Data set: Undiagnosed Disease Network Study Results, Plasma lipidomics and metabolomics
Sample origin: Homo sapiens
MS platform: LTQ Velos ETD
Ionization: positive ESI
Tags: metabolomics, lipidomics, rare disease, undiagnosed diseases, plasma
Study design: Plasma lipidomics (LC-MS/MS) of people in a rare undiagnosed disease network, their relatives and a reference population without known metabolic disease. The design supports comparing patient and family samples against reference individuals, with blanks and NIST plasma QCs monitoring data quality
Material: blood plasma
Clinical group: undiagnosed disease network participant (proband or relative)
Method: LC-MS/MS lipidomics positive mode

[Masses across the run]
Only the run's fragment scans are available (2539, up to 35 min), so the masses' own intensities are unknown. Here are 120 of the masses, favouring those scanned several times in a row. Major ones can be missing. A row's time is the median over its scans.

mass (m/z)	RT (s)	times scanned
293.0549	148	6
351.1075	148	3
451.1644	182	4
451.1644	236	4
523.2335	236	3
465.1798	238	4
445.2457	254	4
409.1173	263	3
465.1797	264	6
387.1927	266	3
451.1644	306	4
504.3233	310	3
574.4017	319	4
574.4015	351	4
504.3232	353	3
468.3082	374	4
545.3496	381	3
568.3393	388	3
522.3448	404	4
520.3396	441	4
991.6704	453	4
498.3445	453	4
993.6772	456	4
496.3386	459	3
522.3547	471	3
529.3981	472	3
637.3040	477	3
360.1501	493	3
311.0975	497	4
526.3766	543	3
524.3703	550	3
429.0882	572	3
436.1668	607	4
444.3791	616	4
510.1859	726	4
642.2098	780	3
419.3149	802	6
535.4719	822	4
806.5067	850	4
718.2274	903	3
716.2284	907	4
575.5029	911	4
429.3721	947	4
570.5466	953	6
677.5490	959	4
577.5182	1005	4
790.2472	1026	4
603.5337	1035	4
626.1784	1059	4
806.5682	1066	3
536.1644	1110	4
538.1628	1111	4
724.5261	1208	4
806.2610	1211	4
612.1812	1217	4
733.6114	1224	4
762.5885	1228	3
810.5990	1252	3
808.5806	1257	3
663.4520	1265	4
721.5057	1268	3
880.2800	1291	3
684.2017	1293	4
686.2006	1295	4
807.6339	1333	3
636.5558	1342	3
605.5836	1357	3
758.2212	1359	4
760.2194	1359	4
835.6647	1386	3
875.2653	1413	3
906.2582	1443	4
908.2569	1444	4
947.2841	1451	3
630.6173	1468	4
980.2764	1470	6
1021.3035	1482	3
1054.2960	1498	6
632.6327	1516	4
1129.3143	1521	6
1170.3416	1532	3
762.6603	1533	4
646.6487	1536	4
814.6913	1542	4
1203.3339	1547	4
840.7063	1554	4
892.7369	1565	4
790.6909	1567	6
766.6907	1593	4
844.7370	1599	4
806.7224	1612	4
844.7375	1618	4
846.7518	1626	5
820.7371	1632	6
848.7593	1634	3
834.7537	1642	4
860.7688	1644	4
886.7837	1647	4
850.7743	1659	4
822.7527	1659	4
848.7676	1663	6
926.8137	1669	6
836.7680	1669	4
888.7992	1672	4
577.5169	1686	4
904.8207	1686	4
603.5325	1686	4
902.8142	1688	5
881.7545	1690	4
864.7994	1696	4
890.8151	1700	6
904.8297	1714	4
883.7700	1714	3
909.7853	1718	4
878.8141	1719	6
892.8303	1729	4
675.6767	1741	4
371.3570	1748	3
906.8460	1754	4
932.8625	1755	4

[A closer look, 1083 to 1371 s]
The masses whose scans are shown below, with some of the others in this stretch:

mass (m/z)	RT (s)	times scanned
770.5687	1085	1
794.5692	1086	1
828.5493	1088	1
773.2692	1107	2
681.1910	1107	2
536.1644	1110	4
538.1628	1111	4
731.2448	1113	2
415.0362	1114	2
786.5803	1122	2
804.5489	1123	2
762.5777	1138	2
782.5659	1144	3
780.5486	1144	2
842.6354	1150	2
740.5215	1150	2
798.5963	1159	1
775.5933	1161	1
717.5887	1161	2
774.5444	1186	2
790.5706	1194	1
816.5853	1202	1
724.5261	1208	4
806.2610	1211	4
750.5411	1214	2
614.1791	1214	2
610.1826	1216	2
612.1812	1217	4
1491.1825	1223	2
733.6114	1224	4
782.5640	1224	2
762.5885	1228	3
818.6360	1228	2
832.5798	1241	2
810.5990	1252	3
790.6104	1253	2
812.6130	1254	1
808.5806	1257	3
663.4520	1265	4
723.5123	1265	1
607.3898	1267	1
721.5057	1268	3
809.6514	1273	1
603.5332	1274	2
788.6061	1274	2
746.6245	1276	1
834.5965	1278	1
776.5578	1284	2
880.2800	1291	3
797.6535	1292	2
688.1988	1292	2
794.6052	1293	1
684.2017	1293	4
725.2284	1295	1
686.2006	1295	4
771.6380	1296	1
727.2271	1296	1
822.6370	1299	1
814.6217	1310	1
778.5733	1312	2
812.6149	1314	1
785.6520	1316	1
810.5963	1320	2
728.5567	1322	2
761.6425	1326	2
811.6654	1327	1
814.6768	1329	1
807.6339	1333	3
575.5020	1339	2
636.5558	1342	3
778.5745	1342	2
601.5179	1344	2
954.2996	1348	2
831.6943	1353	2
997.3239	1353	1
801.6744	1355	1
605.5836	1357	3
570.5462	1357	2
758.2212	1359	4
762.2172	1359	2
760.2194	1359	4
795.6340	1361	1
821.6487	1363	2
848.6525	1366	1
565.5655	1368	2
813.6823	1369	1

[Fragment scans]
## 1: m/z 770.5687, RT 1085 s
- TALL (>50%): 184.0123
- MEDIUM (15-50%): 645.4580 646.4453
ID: Ion formula probably C43H81NO8P+.
Fragment ions: 646.4453: C34H65NO8P+

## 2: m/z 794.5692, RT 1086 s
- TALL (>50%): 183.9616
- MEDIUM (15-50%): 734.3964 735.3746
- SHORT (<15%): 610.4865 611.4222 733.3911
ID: Ion formula probably C45H81NO8P+. This scan alone may not settle the call. Much of the strong signal is not assigned to this ion.

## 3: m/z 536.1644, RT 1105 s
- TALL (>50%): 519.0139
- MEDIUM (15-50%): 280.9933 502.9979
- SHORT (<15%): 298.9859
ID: Reads as siloxane background ion. This scan alone may not settle the call.

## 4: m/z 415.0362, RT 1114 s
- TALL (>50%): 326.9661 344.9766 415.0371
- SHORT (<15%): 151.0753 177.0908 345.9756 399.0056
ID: Reads as inorganic or metal-containing ion.

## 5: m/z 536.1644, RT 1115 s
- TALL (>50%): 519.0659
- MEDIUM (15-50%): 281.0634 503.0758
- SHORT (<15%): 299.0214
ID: Reads as siloxane background ion. This scan alone may not settle the call.

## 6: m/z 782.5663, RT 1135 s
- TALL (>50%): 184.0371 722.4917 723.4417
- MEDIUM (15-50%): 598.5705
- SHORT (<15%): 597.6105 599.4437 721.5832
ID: Ion formula probably C44H81NO8P+. This scan alone may not settle the call.

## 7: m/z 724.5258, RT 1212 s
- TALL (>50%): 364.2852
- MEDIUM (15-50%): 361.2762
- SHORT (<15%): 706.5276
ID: Ion formula probably C41H75NO7P+. This scan alone may not settle the call.
Fragment ions: 361.2762: C26H35N+•; 364.2852: C22H38NO3+

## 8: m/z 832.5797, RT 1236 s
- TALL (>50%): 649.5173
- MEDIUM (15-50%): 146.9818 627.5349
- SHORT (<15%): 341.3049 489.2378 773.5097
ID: A weak lead: PC 38:4, C46H84NO8P, [M+Na]+.
Fragment ions: 146.9818: C2H5NaO4P+; 341.3049: C21H41O3+; 489.2378: C25H39NaO6P+; 627.5349: C41H71O4+; 773.5097: C43H75NaO8P+ loss of C3H9N

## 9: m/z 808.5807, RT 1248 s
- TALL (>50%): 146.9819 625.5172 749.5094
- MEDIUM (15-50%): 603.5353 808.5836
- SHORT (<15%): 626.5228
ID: Composition C44H84NNaO8P+; not identified further. Class: Glycerophospholipids.
Fragment ions: 146.9819: C2H5NaO4P+; 603.5353: C39H71O4+; 749.5094: C41H75NaO8P+ loss of C3H9N; 808.5836: precursor

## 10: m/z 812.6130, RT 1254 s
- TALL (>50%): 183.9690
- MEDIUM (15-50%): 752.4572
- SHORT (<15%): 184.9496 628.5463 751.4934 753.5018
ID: Ion formula probably C46H87NO8P+. This scan alone may not settle the call. Much of the strong signal is not assigned to this ion.

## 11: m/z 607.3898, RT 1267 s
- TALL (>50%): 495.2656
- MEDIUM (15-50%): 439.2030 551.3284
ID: Likely formula C38H55O4P ([M+H]+, ion C38H56O4P+).
Chance of each structure for C38H55O4P [M+H]+: 0.16 CC(C)(C)c1ccc(OP(=O)(Oc2ccc(C(C)(C)C)cc2C(C)(C)C)Oc2ccc(C(C)(C)C)cc2C(C)(C)C)cc1 (in silico); 0.04 (2-tert-butylphenyl) bis(2,4-ditert-butylphenyl) phosphate, CC(C)(C)c1ccc(OP(=O)(Oc2ccccc2C(C)(C)C)Oc2ccc(C(C)(C)C)cc2C(C)(C)C)c(C(C)(C)C)c1; 0.80 something else
Fragment ions: 439.2030: C26H32O4P+; 495.2656: C30H40O4P+; 551.3284: C34H48O4P+ loss of C4H8

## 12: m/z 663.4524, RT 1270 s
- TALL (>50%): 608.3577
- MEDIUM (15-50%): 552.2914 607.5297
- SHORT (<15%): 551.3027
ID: Composition C42H64O4P+; not identified further. This scan alone may not settle the call. Much of the strong signal is not assigned to this ion.

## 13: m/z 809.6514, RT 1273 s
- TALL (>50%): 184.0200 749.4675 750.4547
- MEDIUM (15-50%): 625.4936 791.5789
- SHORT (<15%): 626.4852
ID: Ion formula probably C47H90N2O6P+. This scan alone may not settle the call. Much of the strong signal is not assigned to this ion.

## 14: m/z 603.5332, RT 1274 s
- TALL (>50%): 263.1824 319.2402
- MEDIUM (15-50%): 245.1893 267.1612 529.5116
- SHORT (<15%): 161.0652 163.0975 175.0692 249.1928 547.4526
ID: Ion formula probably C39H71O4+.

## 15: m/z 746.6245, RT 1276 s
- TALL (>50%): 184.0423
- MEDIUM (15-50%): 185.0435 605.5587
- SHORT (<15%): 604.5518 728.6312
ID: Ion formula probably C42H86N2O6P+. The selected precursor is its M+1 isotope peak.

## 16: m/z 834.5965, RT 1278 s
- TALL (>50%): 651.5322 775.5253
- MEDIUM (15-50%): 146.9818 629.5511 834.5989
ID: Ion formula probably C46H86NNaO8P+.
Fragment ions: 146.9818: C2H5NaO4P+; 629.5511: C41H73O4+; 775.5253: C43H77NaO8P+ loss of C3H9N; 834.5989: precursor

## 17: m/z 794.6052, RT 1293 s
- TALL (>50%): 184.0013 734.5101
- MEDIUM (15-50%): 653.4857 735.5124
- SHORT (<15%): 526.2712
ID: Ion formula probably C46H85NO7P+. This scan alone may not settle the call. Much of the strong signal is not assigned to this ion.

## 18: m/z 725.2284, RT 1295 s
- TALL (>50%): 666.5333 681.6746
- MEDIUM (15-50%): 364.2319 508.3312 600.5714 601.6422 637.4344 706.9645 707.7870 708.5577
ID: Ion formula probably C33H41O18+. Much of the strong signal is not assigned to this ion.

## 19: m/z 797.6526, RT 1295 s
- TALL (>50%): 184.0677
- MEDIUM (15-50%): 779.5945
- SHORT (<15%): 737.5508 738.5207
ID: Ion formula probably C46H90N2O6P+.

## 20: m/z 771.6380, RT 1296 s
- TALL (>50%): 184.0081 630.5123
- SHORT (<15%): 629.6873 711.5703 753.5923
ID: Ion formula probably C44H88N2O6P+. This scan alone may not settle the call.

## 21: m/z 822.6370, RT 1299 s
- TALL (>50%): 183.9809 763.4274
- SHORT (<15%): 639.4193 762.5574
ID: Ion formula probably C48H89NO7P+. This scan alone may not settle the call.

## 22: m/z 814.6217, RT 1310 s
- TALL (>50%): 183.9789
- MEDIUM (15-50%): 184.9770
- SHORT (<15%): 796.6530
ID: A weak lead: PC 38:3, C46H86NO8P, [M+H]+. The selected precursor is its M+2 isotope peak.

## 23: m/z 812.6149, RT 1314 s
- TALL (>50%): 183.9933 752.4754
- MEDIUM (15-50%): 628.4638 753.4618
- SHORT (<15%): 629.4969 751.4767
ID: Ion formula probably C46H87NO8P+. This scan alone may not settle the call. Much of the strong signal is not assigned to this ion.

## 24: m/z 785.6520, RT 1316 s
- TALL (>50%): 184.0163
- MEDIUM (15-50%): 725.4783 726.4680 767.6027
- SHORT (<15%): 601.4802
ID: Probably SM 40:2;O2, C45H89N2O6P, as [M+H]+.
Fragment ions: 184.0163: C7H7NO3P+

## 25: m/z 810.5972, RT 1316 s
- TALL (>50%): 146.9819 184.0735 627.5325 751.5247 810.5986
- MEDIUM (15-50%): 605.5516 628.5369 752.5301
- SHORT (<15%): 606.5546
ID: Composition C44H86NNaO8P+; not identified further. This scan alone may not settle the call.
Fragment ions: 146.9819: C2H5NaO4P+; 605.5516: C39H73O4+; 751.5247: C41H77NaO8P+ loss of C3H9N; 810.5986: precursor

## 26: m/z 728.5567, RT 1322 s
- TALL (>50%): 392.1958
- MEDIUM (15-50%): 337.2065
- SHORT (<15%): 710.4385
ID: Ion formula probably C41H79NO7P+. This scan alone may not settle the call.

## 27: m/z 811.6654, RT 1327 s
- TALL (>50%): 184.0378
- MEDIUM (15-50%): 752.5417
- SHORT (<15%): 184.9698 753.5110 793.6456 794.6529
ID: A weak lead: SM 40:0;O2, C45H93N2O6P, [M+Na]+. This scan alone may not settle the call.

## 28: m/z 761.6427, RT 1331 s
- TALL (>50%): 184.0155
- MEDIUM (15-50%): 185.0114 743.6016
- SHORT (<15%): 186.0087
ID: A weak lead: SM 38:1;O2, C43H87N2O6P, [M+H]+. The selected precursor is its M+2 isotope peak.

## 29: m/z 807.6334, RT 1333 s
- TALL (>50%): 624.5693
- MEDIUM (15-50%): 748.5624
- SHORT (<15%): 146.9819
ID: A weak lead: SM 40:2;O2, C45H89N2O6P, [M+Na]+.
Fragment ions: 146.9819: C2H5NaO4P+; 748.5624: C42H80NNaO6P+ loss of C3H9N

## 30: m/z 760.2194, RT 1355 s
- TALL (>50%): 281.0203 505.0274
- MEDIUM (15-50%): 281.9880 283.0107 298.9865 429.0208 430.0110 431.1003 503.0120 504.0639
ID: Reads as siloxane background ion. This scan alone may not settle the call.

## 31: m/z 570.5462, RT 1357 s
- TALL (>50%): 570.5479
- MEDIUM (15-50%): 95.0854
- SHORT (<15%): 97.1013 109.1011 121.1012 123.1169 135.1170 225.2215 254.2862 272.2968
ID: Ion formula probably C35H72NO4+. This scan alone may not settle the call.
Fragment ions: 95.0854: C7H11+; 97.1013: C7H13+; 109.1011: C8H13+; 121.1012: C9H13+; 123.1169: C9H15+; 135.1170: C10H15+; 225.2215: C15H29O+; 570.5479: precursor

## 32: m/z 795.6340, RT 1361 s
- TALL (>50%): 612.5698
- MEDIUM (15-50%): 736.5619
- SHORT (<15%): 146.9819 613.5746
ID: Likely formula C44H89N2O6P ([M+Na]+, ion C44H89N2NaO6P+).
Fragment ions: 146.9819: C2H5NaO4P+; 736.5619: C41H80NNaO6P+ loss of C3H9N

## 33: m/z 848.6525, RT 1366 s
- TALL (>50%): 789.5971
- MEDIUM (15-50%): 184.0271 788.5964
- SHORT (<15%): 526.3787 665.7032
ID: Ion formula probably C50H91NO7P+. This scan alone may not settle the call.

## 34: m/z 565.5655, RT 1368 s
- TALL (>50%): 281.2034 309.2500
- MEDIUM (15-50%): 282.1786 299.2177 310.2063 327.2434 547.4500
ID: Composition C36H73N2O2+; not identified further. This scan alone may not settle the call. Much of the strong signal is not assigned to this ion.

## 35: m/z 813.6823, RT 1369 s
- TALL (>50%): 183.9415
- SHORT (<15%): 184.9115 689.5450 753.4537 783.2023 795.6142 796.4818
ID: Composition C47H94N2O6P+; not identified further. This scan alone may not settle the call. Much of the strong signal is not assigned to this ion.

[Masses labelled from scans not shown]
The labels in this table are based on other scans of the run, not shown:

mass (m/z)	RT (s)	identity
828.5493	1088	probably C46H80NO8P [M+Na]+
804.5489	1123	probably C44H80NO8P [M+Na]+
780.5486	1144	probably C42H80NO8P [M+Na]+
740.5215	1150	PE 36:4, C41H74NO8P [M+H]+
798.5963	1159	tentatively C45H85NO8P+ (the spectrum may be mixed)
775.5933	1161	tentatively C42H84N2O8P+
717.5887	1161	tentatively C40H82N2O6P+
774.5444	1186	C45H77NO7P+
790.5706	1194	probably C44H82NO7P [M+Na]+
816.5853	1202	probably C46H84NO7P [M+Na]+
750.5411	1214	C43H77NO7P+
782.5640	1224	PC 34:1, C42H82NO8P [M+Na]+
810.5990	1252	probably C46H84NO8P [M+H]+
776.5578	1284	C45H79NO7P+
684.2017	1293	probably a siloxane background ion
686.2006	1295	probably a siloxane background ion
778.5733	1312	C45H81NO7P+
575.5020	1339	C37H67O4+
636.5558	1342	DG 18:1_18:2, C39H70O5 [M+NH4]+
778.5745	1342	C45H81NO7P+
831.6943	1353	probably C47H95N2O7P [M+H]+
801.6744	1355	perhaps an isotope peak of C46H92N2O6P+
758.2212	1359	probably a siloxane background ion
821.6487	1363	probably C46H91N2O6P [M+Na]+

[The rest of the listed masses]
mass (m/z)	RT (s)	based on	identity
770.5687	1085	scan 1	tentatively C43H81NO8P+
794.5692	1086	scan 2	tentatively C45H81NO8P+ (the spectrum may be mixed)
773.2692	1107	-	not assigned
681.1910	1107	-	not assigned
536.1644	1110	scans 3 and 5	probably a siloxane background ion
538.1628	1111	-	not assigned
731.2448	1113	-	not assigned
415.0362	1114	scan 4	probably an inorganic or metal-containing ion
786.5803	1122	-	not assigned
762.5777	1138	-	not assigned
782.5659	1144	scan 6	tentatively C44H81NO8P+
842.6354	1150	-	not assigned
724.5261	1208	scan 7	tentatively C41H75NO7P+
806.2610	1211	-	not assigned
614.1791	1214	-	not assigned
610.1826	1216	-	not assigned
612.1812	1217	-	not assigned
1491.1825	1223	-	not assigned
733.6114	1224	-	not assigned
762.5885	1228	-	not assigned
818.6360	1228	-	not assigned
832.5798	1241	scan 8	tentatively PC 38:4, C46H84NO8P [M+Na]+
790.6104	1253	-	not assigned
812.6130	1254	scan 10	tentatively C46H87NO8P+ (the spectrum may be mixed)
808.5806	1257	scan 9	C44H84NNaO8P+
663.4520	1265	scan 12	probably C42H64O4P+ (the spectrum may be mixed)
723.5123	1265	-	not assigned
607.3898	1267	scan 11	probably C38H55O4P [M+H]+
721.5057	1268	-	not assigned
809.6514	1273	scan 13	tentatively C47H90N2O6P+ (the spectrum may be mixed)
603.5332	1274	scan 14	tentatively C39H71O4+
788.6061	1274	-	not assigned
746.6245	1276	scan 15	perhaps an isotope peak of C42H86N2O6P+
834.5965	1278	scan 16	tentatively C46H86NNaO8P+
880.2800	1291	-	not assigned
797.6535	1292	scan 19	tentatively C46H90N2O6P+
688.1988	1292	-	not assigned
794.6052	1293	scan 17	tentatively C46H85NO7P+ (the spectrum may be mixed)
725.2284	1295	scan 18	tentatively C33H41O18+ (the spectrum may be mixed)
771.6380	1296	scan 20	tentatively C44H88N2O6P+
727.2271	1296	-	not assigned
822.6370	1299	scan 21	tentatively C48H89NO7P+
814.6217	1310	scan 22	perhaps an isotope peak of C46H87NO8P+
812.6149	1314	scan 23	tentatively C46H87NO8P+ (the spectrum may be mixed)
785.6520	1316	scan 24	likely SM 40:2;O2, C45H89N2O6P [M+H]+
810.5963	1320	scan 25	probably C44H86NNaO8P+
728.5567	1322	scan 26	tentatively C41H79NO7P+
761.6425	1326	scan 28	perhaps an isotope peak of C43H88N2O6P+
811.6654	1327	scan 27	tentatively SM 40:0;O2, C45H93N2O6P [M+Na]+
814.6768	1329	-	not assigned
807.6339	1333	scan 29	tentatively SM 40:2;O2, C45H89N2O6P [M+Na]+
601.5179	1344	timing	probably [M+H-H2O]+ of the molecule that gives 636.5558 (DG 18:1_18:2)
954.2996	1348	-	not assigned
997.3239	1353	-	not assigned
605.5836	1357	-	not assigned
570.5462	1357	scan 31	tentatively C35H72NO4+
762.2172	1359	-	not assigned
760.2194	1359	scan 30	probably a siloxane background ion
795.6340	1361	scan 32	probably C44H89N2O6P [M+Na]+
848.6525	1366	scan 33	tentatively C50H91NO7P+
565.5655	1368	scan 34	probably C36H73N2O2+ (the spectrum may be mixed)
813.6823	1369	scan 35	probably C47H94N2O6P+ (the spectrum may be mixed)

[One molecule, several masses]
- At 1342 s, 2 masses probably come from one molecule, DG 18:1_18:2 (C39H70O5): 636.5558 [M+NH4]+ and 601.5179 [M+H-H2O]+.